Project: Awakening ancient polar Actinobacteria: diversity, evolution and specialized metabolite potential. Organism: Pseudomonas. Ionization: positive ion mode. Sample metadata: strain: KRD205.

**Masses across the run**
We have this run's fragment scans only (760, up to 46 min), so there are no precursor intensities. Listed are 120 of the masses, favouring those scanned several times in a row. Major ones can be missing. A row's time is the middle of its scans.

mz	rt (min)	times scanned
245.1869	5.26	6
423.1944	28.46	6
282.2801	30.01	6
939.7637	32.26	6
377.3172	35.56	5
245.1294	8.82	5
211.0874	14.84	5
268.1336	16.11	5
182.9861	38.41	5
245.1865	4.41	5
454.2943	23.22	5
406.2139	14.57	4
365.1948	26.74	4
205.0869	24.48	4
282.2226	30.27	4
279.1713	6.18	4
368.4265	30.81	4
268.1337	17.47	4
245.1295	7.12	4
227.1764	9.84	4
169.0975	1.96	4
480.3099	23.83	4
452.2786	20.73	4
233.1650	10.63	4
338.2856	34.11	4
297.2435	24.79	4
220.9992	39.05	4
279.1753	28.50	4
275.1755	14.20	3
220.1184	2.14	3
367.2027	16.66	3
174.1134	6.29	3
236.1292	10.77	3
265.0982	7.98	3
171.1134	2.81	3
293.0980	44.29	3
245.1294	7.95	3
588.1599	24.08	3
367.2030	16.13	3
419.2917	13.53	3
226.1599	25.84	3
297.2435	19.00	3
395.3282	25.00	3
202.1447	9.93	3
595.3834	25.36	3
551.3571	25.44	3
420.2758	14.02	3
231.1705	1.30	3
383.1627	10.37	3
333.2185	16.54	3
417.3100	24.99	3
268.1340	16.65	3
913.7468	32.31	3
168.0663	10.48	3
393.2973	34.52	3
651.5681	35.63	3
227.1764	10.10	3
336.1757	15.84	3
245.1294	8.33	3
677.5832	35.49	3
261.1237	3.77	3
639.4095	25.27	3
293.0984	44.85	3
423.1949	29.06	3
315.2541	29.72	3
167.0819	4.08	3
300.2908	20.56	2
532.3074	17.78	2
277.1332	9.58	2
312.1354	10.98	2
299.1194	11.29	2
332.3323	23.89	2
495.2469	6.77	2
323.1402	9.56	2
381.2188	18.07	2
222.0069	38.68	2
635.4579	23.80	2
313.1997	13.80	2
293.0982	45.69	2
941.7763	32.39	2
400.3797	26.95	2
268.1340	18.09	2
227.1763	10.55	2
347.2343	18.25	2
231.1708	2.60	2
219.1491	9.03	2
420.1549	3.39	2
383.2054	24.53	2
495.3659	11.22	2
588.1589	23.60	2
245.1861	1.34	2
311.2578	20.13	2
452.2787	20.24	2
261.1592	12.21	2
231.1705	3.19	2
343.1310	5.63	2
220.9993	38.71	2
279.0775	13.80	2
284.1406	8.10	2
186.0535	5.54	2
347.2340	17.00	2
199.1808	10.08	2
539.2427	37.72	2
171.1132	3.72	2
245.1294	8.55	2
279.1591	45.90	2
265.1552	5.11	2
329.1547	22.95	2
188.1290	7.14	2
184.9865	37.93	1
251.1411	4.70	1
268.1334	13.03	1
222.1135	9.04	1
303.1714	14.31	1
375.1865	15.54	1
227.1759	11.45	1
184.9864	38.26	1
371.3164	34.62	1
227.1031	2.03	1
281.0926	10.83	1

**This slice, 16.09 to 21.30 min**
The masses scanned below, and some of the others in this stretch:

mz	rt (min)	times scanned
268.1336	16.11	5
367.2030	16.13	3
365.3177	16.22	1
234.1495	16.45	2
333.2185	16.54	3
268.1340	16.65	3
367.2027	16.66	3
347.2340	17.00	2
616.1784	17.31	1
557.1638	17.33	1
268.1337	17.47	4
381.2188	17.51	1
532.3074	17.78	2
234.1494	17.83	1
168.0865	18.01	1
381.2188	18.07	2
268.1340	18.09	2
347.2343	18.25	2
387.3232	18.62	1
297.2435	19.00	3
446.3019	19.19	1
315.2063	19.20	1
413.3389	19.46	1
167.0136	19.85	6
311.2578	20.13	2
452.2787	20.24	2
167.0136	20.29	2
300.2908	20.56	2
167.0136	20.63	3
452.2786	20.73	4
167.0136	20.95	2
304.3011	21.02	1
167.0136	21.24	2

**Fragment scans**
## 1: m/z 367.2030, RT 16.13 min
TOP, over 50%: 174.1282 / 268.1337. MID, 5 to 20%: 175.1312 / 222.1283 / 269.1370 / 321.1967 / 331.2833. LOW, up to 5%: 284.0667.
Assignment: Likely formula C22H26N2O3 ([M+H]+, ion C22H27N2O3+).
Peak assignments:
321.1967 = C21H25N2O+ loss of CH2O2
268.1337 = C17H18NO2+ loss of C5H9NO
222.1283 = C16H16N+ loss of C6H11NO3
174.1282 = C12H16N+ loss of C10H11NO3
Possible structures for C22H26N2O3 [M+H]+ (probability):
O=C(O)C(Cc1ccccc1)NC(Cc1ccccc1)C(=O)N1CCCC1 (in silico): 0.11
CC(C)C(N)C(=O)N1Cc2ccccc2CC1C(=O)OCc1ccccc1: 0.05
none of these: 0.84

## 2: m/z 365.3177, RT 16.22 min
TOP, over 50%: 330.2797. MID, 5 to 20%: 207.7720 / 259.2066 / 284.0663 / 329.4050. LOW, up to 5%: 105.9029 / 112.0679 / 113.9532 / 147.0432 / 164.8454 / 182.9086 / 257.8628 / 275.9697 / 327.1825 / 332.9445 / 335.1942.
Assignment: Ion formula C22H41N2O2+; adduct and structure open.
Peak assignments:
330.2797 = C22H36NO+ loss of H2O + NH3

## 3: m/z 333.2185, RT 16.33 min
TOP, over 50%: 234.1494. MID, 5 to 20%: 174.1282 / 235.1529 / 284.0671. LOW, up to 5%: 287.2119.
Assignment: Ion formula probably C19H29N2O3+. This spectrum alone may not be enough to confirm it.
Peak assignments:
287.2119 = C18H27N2O+ loss of CH2O2
234.1494 = C14H20NO2+ loss of C5H9NO
174.1282 = C12H16N+ loss of C7H13NO3

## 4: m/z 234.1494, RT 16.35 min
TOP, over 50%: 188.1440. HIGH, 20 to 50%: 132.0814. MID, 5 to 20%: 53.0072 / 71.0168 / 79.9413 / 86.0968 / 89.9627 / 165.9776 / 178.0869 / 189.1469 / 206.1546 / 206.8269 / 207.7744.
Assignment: Ion formula C14H20NO2+; adduct and structure open.
Peak assignments:
206.1546 = C13H20NO+ loss of CO
188.1440 = C13H18N+ loss of CH2O2
178.0869 = C10H12NO2+ loss of C4H8
132.0814 = C9H10N+ loss of C5H10O2
86.0968 = C5H12N+ loss of C9H8O2

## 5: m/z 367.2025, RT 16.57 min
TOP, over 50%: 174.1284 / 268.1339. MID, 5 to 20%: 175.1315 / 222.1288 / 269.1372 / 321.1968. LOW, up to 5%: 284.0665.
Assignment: Likely formula C22H26N2O3 ([M+H]+, ion C22H27N2O3+). Likely class: Carboxylic acids and derivatives.
Peak assignments:
321.1968 = C21H25N2O+ loss of CH2O2
268.1339 = C17H18NO2+ loss of C5H9NO
222.1288 = C16H16N+ loss of C6H11NO3
174.1284 = C12H16N+ loss of C10H11NO3
Possible structures for C22H26N2O3 [M+H]+ (probability):
O=C(O)C(Cc1ccccc1)NC(Cc1ccccc1)C(=O)N1CCCC1 (in silico): 0.11
CC(C)C(N)C(=O)N1Cc2ccccc2CC1C(=O)OCc1ccccc1: 0.05
none of these: 0.84

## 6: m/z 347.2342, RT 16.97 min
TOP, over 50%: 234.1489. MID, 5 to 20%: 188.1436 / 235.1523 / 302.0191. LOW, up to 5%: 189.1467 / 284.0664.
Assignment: Likely formula C20H30N2O3 ([M+H]+, ion C20H31N2O3+).
Peak assignments:
234.1489 = C14H20NO2+ loss of C6H11NO
188.1436 = C13H18N+ loss of C7H13NO3
Possible structures for C20H30N2O3 [M+H]+ (probability):
CC(C)CC(NC(Cc1ccccc1)C(=O)N1CCCCC1)C(=O)O (in silico): 0.11
none of these: 0.89

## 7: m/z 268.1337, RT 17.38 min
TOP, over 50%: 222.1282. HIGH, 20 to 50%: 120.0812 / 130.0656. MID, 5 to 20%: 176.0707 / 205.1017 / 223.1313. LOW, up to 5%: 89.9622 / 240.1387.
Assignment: Likely formula C17H17NO2 ([M+H]+, ion C17H18NO2+).
Peak assignments:
240.1387 = C16H18NO+ loss of CO
222.1282 = C16H16N+ loss of CH2O2
205.1017 = C16H13+ loss of CH5NO2
176.0707 = C10H10NO2+ loss of C7H8
130.0656 = C9H8N+ loss of C8H10O2
120.0812 = C8H10N+ loss of C9H8O2
Possible structures for C17H17NO2 [M+H]+ (probability):
2-(1,3-dihydroisoindol-2-yl)-3-phenylpropanoic acid, O=C(O)C(Cc1ccccc1)N1Cc2ccccc2C1: 0.17
1-benzyl-1,2,3,4-tetrahydroisoquinoline-3-carboxylic acid, O=C(O)C1Cc2ccccc2C(Cc2ccccc2)N1: 0.06
O=C(O)C(Cc1ccccc1)NC=Cc1ccccc1 (in silico): 0.03
none of these: 0.74

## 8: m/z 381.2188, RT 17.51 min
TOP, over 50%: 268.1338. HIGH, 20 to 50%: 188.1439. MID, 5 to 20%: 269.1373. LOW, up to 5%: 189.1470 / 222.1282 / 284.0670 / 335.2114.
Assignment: Likely formula C23H28N2O3 ([M+H]+, ion C23H29N2O3+). Likely class: Carboxylic acids and derivatives.
Peak assignments:
268.1338 = C17H18NO2+ loss of C6H11NO
188.1439 = C13H18N+ loss of C10H11NO3

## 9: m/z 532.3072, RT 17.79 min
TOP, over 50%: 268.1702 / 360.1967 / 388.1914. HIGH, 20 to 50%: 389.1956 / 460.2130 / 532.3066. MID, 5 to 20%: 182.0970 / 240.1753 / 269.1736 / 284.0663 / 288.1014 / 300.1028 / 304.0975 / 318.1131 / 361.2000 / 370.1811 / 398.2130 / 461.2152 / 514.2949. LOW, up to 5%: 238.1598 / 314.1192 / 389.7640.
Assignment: Ion formula probably C33H42NO5+.
Peak assignments:
532.3066 = C33H42NO5+ (precursor)
514.2949 = C33H40NO4+ loss of H2O
460.2130 = C28H30NO5+ loss of C5H12
398.2130 = C27H28NO2+ loss of C6H14O3
388.1914 = C25H26NO3+ loss of C8H16O2
370.1811 = C25H24NO2+ loss of C8H18O3
360.1967 = C24H26NO2+ loss of C9H16O3
318.1131 = C20H16NO3+
314.1192 = C21H16NO2+
304.0975 = C19H14NO3+
300.1028 = C20H14NO2+
288.1014 = C19H14NO2+
268.1702 = C18H22NO+
240.1753 = C17H22N+
238.1598 = C17H20N+
182.0970 = C13H12N+

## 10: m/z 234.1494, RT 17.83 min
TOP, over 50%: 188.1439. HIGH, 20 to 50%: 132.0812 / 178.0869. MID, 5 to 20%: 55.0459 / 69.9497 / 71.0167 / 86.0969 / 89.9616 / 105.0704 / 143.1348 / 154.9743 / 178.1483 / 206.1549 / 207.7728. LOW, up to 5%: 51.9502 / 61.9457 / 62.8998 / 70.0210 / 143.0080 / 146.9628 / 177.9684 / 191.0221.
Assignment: Ion formula probably C14H20NO2+. This spectrum alone may not be enough to confirm it.
Peak assignments:
206.1549 = C13H20NO+ loss of CO
188.1439 = C13H18N+ loss of CH2O2
178.0869 = C10H12NO2+ loss of C4H8
132.0812 = C9H10N+ loss of C5H10O2
105.0704 = C8H9+ loss of C6H11NO2
86.0969 = C5H12N+ loss of C9H8O2

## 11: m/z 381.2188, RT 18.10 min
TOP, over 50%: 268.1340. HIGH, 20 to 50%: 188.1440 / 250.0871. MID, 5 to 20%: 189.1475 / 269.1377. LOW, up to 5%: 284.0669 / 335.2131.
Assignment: Likely formula C23H28N2O3 ([M+H]+, ion C23H29N2O3+). Likely class: Carboxylic acids and derivatives.
Peak assignments:
335.2131 = C22H27N2O+ loss of CH2O2
268.1340 = C17H18NO2+ loss of C6H11NO
250.0871 = C16H12NO2+ loss of C7H17NO
188.1440 = C13H18N+ loss of C10H11NO3

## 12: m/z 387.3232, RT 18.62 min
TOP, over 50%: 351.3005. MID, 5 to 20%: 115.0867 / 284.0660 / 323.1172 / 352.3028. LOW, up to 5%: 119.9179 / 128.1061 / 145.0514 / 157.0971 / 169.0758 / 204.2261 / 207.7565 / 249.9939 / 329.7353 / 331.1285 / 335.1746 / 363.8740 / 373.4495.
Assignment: Likely formula C21H42N2O4 ([M+H]+, ion C21H43N2O4+).
Peak assignments:
351.3005 = C21H39N2O2+ loss of 2 H2O
115.0867 = C5H11N2O+

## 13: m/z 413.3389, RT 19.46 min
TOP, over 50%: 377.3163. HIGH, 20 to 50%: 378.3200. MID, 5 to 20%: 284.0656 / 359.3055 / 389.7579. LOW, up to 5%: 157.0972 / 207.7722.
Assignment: Ion formula probably C23H45N2O4+.
Peak assignments:
377.3163 = C23H41N2O2+ loss of 2 H2O
359.3055 = C23H39N2O+ loss of 3 H2O
157.0972 = C7H13N2O2+

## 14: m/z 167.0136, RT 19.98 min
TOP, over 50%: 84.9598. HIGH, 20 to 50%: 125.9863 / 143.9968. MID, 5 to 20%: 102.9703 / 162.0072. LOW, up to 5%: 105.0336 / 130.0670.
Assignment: Likely inorganic or metal-containing ion.

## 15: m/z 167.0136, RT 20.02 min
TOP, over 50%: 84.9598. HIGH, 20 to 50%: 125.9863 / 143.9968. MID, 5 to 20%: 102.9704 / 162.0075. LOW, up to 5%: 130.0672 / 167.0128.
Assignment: Likely inorganic or metal-containing ion.

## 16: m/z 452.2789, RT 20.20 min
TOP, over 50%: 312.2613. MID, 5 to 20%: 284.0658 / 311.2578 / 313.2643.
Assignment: Ion formula probably C21H43NO7P+.

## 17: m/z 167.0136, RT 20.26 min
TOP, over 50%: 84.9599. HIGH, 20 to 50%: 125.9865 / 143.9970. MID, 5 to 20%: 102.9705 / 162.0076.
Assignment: Likely inorganic or metal-containing ion.

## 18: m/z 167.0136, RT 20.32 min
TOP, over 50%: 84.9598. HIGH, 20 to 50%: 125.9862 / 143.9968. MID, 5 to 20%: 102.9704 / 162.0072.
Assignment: Likely inorganic or metal-containing ion.

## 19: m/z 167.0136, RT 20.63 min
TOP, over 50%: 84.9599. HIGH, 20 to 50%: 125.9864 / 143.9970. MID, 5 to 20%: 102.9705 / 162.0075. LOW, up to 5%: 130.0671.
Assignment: Likely inorganic or metal-containing ion.

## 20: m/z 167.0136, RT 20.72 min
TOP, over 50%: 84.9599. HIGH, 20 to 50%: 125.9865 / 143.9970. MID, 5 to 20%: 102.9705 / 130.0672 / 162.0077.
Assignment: Likely inorganic or metal-containing ion.

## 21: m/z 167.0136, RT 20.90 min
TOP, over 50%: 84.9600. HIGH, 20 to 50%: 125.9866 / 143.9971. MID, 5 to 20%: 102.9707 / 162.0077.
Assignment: Likely inorganic or metal-containing ion.

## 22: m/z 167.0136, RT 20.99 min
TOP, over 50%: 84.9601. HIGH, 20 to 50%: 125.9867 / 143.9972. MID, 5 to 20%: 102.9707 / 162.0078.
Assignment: Likely inorganic or metal-containing ion.

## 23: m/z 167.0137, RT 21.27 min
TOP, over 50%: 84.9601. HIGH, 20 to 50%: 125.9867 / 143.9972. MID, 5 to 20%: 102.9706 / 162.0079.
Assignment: Likely inorganic or metal-containing ion.

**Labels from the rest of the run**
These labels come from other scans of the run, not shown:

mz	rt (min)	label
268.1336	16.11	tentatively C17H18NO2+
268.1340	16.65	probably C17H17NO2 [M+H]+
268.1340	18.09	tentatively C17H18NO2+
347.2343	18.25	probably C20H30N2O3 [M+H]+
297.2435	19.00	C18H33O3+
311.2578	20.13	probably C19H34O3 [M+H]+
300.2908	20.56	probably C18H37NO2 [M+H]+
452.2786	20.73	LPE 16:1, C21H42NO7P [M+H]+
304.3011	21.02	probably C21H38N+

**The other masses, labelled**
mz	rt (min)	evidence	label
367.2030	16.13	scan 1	probably C22H26N2O3 [M+H]+
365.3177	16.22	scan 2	C22H41N2O2+
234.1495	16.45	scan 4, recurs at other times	C14H20NO2+ (perhaps background, or a peak's tail)
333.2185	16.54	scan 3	tentatively C19H29N2O3+
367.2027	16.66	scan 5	probably C22H26N2O3 [M+H]+
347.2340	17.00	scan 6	probably C20H30N2O3 [M+H]+
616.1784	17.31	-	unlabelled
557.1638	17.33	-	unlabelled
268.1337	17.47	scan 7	probably C17H17NO2 [M+H]+
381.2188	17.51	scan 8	probably C23H28N2O3 [M+H]+
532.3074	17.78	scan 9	tentatively C33H42NO5+
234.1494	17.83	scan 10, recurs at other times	tentatively C14H20NO2+ (perhaps background, or a peak's tail)
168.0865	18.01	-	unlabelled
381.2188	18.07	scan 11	probably C23H28N2O3 [M+H]+
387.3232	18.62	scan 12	probably C21H42N2O4 [M+H]+
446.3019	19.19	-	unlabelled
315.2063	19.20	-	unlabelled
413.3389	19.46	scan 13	tentatively C23H45N2O4+
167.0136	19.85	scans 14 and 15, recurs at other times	probably an inorganic or metal-containing ion (perhaps background, or a peak's tail)
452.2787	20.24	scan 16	tentatively C21H43NO7P+
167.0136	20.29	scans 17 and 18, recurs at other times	probably an inorganic or metal-containing ion (perhaps background, or a peak's tail)
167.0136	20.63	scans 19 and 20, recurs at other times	probably an inorganic or metal-containing ion (perhaps background, or a peak's tail)
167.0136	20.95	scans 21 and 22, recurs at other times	probably an inorganic or metal-containing ion (perhaps background, or a peak's tail)
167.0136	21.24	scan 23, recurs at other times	probably an inorganic or metal-containing ion (perhaps background, or a peak's tail)